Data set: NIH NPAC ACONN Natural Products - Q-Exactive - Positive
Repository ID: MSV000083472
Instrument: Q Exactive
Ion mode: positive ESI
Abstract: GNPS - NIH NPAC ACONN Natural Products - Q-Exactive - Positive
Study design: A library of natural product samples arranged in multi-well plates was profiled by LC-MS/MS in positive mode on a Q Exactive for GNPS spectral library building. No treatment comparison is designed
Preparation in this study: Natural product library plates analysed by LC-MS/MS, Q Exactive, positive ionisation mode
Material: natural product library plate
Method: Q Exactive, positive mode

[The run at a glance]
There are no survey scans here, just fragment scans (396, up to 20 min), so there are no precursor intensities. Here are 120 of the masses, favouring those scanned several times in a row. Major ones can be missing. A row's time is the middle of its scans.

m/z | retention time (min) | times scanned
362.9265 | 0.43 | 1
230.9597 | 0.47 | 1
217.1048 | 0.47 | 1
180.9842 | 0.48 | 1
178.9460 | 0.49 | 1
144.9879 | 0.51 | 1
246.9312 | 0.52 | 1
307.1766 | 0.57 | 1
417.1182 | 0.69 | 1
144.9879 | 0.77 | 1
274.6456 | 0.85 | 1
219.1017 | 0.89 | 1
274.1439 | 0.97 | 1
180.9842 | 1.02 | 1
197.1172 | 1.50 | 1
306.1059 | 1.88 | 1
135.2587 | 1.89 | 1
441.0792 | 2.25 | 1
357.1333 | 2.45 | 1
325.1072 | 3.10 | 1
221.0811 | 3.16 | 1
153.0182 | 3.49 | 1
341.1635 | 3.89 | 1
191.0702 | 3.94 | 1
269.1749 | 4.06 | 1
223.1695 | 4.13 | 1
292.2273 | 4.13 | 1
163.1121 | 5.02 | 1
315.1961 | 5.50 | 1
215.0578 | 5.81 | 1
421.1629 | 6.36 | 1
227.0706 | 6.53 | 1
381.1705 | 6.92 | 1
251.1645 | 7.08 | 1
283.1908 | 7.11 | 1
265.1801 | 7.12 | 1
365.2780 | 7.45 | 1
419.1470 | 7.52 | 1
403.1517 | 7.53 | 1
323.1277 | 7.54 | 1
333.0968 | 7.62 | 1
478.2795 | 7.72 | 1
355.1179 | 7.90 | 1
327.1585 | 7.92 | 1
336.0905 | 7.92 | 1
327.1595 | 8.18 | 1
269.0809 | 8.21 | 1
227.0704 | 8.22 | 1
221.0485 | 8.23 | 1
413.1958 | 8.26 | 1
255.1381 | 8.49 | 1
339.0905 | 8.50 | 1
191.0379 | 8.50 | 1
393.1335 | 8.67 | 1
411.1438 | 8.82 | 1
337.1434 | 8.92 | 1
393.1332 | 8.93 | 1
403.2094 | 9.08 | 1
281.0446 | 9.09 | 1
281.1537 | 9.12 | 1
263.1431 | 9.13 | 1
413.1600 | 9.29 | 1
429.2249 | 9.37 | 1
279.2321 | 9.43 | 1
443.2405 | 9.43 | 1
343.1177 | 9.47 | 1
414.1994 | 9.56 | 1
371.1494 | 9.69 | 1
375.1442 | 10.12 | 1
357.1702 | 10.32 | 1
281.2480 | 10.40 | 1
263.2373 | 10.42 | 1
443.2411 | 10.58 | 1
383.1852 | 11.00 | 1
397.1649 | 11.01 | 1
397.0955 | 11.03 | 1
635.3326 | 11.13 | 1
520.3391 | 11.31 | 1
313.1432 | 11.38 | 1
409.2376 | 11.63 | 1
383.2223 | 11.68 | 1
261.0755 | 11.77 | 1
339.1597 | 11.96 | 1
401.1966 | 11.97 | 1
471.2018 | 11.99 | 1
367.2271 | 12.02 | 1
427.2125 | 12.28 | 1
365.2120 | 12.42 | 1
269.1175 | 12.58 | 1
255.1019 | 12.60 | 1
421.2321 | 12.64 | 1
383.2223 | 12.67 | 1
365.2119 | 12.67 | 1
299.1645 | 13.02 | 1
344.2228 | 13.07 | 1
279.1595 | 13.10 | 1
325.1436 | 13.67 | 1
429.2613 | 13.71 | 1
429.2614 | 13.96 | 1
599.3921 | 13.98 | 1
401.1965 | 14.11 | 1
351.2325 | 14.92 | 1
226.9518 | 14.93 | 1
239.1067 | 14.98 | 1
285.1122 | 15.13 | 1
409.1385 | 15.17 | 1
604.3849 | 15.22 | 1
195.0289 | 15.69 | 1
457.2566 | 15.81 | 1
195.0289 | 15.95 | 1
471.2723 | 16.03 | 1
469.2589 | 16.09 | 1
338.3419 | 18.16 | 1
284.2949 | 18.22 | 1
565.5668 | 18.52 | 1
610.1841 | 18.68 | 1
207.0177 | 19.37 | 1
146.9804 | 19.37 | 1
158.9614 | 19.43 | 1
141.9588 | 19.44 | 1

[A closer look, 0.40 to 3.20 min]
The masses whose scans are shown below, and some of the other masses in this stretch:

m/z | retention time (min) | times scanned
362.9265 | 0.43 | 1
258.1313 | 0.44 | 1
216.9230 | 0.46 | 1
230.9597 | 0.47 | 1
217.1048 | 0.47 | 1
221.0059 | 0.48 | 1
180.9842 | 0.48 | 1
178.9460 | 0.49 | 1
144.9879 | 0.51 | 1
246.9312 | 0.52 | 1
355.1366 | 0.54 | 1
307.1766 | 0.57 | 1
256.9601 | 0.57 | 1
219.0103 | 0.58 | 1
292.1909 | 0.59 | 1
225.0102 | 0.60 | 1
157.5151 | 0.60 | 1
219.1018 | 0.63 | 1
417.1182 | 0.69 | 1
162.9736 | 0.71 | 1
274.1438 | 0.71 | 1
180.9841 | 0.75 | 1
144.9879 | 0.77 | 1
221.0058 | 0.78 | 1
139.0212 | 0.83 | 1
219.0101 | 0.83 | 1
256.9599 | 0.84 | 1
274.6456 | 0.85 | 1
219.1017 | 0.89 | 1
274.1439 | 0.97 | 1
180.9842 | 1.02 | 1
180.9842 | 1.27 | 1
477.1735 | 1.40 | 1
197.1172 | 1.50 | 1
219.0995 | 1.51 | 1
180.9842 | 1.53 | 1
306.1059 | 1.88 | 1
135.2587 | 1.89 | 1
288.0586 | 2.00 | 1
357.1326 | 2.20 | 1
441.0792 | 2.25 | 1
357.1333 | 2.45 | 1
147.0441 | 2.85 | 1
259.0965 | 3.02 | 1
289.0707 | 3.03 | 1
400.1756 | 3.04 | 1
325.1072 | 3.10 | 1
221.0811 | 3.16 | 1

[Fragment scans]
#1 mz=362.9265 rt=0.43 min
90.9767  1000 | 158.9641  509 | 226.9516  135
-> Reads as salt cluster ion. Estimated probability 0.94.

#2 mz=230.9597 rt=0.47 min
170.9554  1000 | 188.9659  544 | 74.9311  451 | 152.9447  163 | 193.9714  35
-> Reads as inorganic or metal-containing ion. Estimated probability 0.80.

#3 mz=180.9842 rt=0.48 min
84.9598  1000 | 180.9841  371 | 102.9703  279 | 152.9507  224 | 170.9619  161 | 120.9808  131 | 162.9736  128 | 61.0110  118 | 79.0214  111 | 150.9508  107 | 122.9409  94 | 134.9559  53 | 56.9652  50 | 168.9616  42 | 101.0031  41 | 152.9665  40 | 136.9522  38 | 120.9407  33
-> Reads as inorganic or metal-containing ion. Estimated probability 0.80.

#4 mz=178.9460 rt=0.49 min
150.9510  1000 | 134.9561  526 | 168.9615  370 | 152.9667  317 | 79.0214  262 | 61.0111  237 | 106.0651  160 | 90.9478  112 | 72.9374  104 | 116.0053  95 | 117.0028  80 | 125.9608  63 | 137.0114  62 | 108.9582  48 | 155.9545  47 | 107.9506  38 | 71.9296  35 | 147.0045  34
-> Reads as inorganic or metal-containing ion. Estimated probability 0.80.

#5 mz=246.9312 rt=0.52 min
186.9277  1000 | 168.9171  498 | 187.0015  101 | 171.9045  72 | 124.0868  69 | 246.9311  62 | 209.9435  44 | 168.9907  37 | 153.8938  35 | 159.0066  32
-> Reads as inorganic or metal-containing ion. Estimated probability 0.80.

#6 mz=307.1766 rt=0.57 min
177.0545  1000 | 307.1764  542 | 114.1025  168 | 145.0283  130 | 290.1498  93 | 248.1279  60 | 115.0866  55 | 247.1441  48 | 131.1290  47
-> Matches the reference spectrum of Feruloyl agmatine. Formula C15H22N4O3, ion [M+H]+, structure COc1cc(C=CC(=O)NCCCCN=C(N)N)ccc1O. Belongs to Cinnamic acids and derivatives.

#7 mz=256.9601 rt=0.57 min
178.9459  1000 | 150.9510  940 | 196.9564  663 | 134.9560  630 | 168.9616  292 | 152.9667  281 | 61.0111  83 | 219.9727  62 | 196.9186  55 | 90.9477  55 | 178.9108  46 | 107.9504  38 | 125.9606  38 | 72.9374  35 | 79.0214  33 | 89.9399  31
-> Reads as inorganic or metal-containing ion. Estimated probability 0.80.

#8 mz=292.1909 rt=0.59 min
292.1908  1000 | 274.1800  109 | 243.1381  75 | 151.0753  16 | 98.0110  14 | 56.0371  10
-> C17H26NO3+; most likely C17H25NO3 as [M+H]+. No structure assigned. Estimated probability 0.89.
Ranked candidates for C17H25NO3 [M+H]+:
COc1cc2c(cc1OC)C1(CCC(O)CC1)CN(C)C2, p=33%
CN1CCCC23C(=O)CC4CC2CC(=O)C3(CC(O)C1)C4, p=18%
CN1CCCC23C(=O)CC4CC2CC(=O)C3(C4)C(O)CC1, p=9%
none of these, p=40%

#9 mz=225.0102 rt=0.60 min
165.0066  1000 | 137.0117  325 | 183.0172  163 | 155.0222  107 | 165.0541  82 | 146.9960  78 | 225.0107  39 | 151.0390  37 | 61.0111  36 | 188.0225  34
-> Ion formula probably C7H10KN2O2S+. Estimated probability 0.85.

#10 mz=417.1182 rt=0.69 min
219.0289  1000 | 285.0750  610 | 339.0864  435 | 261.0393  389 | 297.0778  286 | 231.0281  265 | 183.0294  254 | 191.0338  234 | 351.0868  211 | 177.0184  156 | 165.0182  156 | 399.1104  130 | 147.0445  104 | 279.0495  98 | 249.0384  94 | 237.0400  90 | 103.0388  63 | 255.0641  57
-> Fragment formulas: 339.0864 C19H15O6+, 285.0750 C16H13O5+, 261.0393 C13H9O6+, 219.0289 C11H7O5+. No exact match. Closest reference: 1,5-anhydro-1-[2,4,6-trihydroxy-3-(4-hydroxybenzoyl)phenyl]-d-glucitol, O=C(c1ccc(O)cc1)c1c(O)cc(O)c(C2OC(CO)C(O)C(O)C2O)c1O ([M+H-H2O]+ 391.1024), shifted by +26.0157 (+C2H2). That gives C21H21O9+. Probably C2H2 more (two carbons and a double bond); the site is not known. The formula is firmer than the structure.

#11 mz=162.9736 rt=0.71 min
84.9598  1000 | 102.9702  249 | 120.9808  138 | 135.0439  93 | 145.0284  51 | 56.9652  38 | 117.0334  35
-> Reads as inorganic or metal-containing ion. Estimated probability 0.80.

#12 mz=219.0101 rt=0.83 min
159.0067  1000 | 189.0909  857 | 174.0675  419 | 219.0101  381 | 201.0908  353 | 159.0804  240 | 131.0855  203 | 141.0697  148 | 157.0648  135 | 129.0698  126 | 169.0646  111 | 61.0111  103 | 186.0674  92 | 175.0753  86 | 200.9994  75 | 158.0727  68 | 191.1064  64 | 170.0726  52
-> No confident formula. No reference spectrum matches.

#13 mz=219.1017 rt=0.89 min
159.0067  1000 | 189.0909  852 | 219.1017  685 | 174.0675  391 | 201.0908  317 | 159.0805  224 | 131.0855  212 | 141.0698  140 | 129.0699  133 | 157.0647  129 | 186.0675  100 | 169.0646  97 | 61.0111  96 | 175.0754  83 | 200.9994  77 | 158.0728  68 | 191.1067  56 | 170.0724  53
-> Neutral losses: H2O to 201.0908, CH2O to 189.0909, C2H4O2 to 159.0805. Peaks explained: 201.0908 C13H13O2+, 189.0909 C12H13O2+. Ion formula probably C13H15O3+. Estimated probability 0.89.
Ranked candidates for C13H16O4 [M+H-H2O]+:
COc1cc(C2OCC3COCC32)ccc1O, p=11%
COc1cc(C23COCC2COC3)ccc1O, p=6%
none of these, p=83%

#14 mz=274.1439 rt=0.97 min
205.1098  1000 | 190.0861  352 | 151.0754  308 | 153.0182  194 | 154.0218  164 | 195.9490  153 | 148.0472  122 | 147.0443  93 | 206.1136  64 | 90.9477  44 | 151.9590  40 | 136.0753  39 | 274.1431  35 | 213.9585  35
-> Composition C16H20NO3+; not identified further. Estimated probability 0.96.

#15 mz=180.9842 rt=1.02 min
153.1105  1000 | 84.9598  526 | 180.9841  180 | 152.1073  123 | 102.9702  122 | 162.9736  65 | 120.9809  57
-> Reads as inorganic or metal-containing ion. A better scan would help confirm this. Estimated probability 0.78.

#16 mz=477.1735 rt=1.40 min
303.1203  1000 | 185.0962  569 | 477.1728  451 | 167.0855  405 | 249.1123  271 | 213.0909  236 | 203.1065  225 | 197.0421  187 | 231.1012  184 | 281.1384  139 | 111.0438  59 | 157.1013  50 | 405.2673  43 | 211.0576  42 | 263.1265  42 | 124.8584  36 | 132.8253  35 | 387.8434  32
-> C22H30NaO10+; most likely C22H30O10 as [M+Na]+. No structure assigned. Estimated probability 0.99. Class: Carboxylic acids and derivatives.
Ranked candidates for C22H30O10 [M+Na]+:
C=C(C(=O)OC1CC2(C)C(O)CCC(=O)C2C(O)C1C(=C)C(=O)OC)C(O)COC(C)=O (in silico), p=16%
C=C(C(=O)OC)C1C(OC(=O)C(=CCOC(C)=O)CO)CC2(C)C(O)CCC(=O)C2C1O (in silico), p=5%
none of these, p=79%

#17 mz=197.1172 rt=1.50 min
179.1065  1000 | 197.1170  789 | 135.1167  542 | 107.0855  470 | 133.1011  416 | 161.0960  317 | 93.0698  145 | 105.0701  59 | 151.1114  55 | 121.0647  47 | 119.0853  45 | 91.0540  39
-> Losses: H2O (water) to 179.1065. Neutral formula C11H16O3 ([M+H]+); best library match Loliolide, SMILES CC1(C)CC(O)CC2(C)OC(=O)C=C12. Belongs to Organoheterocyclic compounds / Benzofurans.

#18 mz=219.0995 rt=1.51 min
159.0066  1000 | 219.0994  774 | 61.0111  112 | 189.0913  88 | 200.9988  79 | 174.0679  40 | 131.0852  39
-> Elutes with scan 17, and together they fit one molecule, C11H16O3, as [M+H]+ there and [M+Na]+ here. So this ion is probably C11H16NaO3+.

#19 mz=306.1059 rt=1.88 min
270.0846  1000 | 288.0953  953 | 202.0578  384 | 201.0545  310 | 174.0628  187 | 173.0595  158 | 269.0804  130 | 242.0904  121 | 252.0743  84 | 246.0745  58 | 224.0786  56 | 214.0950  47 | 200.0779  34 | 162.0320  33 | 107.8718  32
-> Neutral losses: H2O to 288.0953, 2 H2O to 270.0846, CH2O2 + H2O to 242.0904, C5H8O4 to 174.0628. Ranked ion formulas (unconfirmed): C12H17N3NaO5+, score 0.15. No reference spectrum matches.

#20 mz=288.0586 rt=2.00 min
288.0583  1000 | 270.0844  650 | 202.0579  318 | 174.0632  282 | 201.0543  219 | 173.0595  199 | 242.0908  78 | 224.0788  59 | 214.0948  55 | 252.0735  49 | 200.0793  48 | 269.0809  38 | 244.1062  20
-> Neutral losses: C3H2O3 to 202.0579. Ion formula probably C15H11O6+. The selected precursor is its M+1 isotope peak.

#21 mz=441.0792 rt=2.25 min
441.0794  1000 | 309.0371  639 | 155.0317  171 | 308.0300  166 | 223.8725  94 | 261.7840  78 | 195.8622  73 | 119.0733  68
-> Neutral losses: C5H8O4 to 309.0371. C20H18NaO10+; most likely C20H18O10 as [M+Na]+. No structure assigned. Estimated probability 0.81.
Ranked candidates for C20H18O10 [M+Na]+:
Kaempferol-3-O-arabinoside, O=c1c(OC2OCC(O)C(O)C2O)c(-c2ccc(O)cc2)oc2cc(O)cc(O)c12, p=6%
Juglanin, O=c1c(OC2OC(CO)C(O)C2O)c(-c2ccc(O)cc2)oc2cc(O)cc(O)c12, p=6%
none of these, p=88%

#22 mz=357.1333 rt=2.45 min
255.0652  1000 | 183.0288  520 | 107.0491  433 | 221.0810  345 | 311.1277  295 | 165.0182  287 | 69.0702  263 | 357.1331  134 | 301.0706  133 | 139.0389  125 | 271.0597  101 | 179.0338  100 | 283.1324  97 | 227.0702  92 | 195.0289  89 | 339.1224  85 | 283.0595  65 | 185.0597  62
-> Composition C20H21O6+; not identified further. Estimated probability 1.00.

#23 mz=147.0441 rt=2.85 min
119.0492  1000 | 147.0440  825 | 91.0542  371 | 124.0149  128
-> Composition C9H7O2+; not identified further. Estimated probability 1.00.

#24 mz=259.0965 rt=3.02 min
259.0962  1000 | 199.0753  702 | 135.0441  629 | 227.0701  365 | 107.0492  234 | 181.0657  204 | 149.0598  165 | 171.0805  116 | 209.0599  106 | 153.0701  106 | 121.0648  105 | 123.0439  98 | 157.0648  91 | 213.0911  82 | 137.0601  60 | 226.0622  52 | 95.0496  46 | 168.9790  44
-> Neutral losses: CH4O to 227.0701, CH2O2 to 213.0911, C2H4O2 to 199.0753. Assigned ions: 227.0701 C14H11O3+, 199.0753 C13H11O2+, 135.0441 C8H7O2+. C15H15O4+; most likely C15H14O4 as [M+H]+. No structure assigned. Estimated probability 0.96. Class: Stilbenes.
Ranked candidates for C15H14O4 [M+H]+:
Rhapontigenin, COc1ccc(C=Cc2cc(O)cc(O)c2)cc1O, p=18%
Isorhapontigenin, COc1cc(C=Cc2cc(O)cc(O)c2)ccc1O, p=11%
none of these, p=71%

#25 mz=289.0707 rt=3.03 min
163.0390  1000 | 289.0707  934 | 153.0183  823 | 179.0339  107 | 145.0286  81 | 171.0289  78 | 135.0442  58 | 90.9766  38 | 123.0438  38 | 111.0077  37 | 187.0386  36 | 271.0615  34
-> [M+H]+ of C15H12O6; probably Eriodictyol, O=C1CC(c2ccc(O)c(O)c2)Oc2cc(O)cc(O)c21 or a near isomer. Estimated probability 0.89. Class: Linear 1,3-diarylpropanoids.
Ranked candidates for C15H12O6 [M+H]+:
Eriodictyol, O=C1CC(c2ccc(O)c(O)c2)Oc2cc(O)cc(O)c21, p=27%
2',3,4,4',6'-pentahydroxychalcone, O=C(C=Cc1ccc(O)c(O)c1)c1c(O)cc(O)cc1O, p=22%
none of these, p=51%

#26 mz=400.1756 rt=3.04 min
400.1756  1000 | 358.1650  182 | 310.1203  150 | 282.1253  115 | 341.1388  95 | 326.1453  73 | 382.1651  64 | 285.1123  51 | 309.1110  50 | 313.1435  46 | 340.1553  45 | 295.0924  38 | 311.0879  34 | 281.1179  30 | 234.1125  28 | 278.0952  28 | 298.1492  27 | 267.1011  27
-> Assigned ions: 382.1651 C22H24NO5+, 358.1650 C20H24NO5+, 341.1388 C20H21O5+, 313.1435 C19H21O4+, 309.1110 C19H17O4+, 285.1123 C17H17O4+. Colchicine, C22H25NO6, [M+H]+, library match (level 2). SMILES COc1cc2c(c(OC)c1OC)-c1ccc(OC)c(=O)cc1C(NC(C)=O)CC2. Class: Tropones.

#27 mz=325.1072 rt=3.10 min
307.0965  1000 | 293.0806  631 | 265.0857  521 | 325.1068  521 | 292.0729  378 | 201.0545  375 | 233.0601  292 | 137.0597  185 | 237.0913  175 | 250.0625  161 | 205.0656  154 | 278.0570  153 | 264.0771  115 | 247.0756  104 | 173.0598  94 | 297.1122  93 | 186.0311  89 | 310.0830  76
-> Assigned ions: 307.0965 C19H15O4+, 293.0806 C18H13O4+, 265.0857 C17H13O3+. Composition C19H17O5+; not identified further. Estimated probability 1.00.

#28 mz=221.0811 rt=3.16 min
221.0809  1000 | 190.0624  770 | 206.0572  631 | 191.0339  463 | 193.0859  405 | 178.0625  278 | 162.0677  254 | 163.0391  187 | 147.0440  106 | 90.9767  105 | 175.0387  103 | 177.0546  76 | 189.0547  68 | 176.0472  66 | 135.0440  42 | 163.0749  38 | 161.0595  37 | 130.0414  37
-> Losses: CO (carbon monoxide) to 193.0859. Level 2: 3,4,5-Trimethoxycinnamic acid | C12H14O5 | [M+H-H2O]+ | COc1cc(C=CC(=O)O)cc(OC)c1OC No standard was run, so an isomer is possible. (Phenylpropanoids and polyketides / Cinnamic acids and derivatives)

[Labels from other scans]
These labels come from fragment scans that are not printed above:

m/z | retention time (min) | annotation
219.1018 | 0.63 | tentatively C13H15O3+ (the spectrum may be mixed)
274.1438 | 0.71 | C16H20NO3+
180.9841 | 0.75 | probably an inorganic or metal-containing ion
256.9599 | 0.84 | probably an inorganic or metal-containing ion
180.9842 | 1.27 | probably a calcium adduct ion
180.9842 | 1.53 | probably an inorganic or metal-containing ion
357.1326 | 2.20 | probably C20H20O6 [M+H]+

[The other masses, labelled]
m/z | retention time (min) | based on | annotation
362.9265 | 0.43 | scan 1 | probably a salt cluster ion
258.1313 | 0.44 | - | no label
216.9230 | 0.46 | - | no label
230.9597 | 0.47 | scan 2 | probably an inorganic or metal-containing ion
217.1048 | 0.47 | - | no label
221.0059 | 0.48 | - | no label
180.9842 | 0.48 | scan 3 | probably an inorganic or metal-containing ion
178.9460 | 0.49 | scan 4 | probably an inorganic or metal-containing ion
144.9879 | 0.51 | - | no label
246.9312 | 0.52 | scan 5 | probably an inorganic or metal-containing ion
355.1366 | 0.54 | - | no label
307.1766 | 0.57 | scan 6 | putatively Feruloyl agmatine, C15H22N4O3 [M+H]+
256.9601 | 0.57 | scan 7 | probably an inorganic or metal-containing ion
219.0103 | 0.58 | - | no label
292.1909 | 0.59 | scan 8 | probably C17H25NO3 [M+H]+
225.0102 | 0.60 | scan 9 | tentatively C7H10KN2O2S+
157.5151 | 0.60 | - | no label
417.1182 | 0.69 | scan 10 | C21H21O9+
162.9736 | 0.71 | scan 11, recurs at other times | probably an inorganic or metal-containing ion (perhaps background, or a peak's tail)
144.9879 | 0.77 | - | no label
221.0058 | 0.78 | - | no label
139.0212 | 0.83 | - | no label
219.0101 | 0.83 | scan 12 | no label
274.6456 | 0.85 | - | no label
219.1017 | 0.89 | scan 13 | tentatively C13H15O3+
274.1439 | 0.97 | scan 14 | C16H20NO3+
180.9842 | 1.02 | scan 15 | probably an inorganic or metal-containing ion
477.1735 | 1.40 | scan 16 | probably C22H30O10 [M+Na]+
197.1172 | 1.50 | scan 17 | putatively Loliolide, C11H16O3 [M+H]+
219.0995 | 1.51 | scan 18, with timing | probably [M+Na]+ of the molecule that gives 197.1172 (putatively Loliolide)
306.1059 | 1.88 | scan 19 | no label
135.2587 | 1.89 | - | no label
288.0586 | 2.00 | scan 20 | perhaps an isotope peak of C15H11O6+
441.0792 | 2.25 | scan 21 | probably C20H18O10 [M+Na]+
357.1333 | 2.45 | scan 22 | C20H21O6+
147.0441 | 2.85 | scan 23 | C9H7O2+
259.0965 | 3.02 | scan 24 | probably C15H14O4 [M+H]+
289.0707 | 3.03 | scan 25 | likely Eriodictyol or an isomer, C15H12O6 [M+H]+
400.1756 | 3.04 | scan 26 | putatively Colchicine, C22H25NO6 [M+H]+
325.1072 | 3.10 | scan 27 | C19H17O5+
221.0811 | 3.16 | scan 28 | putatively 3,4,5-Trimethoxycinnamic acid, C12H14O5 [M+H-H2O]+

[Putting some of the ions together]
- At 1.50 min, 2 masses probably come from one molecule, putatively Loliolide (C11H16O3): 197.1172 [M+H]+ and 219.0995 [M+Na]+.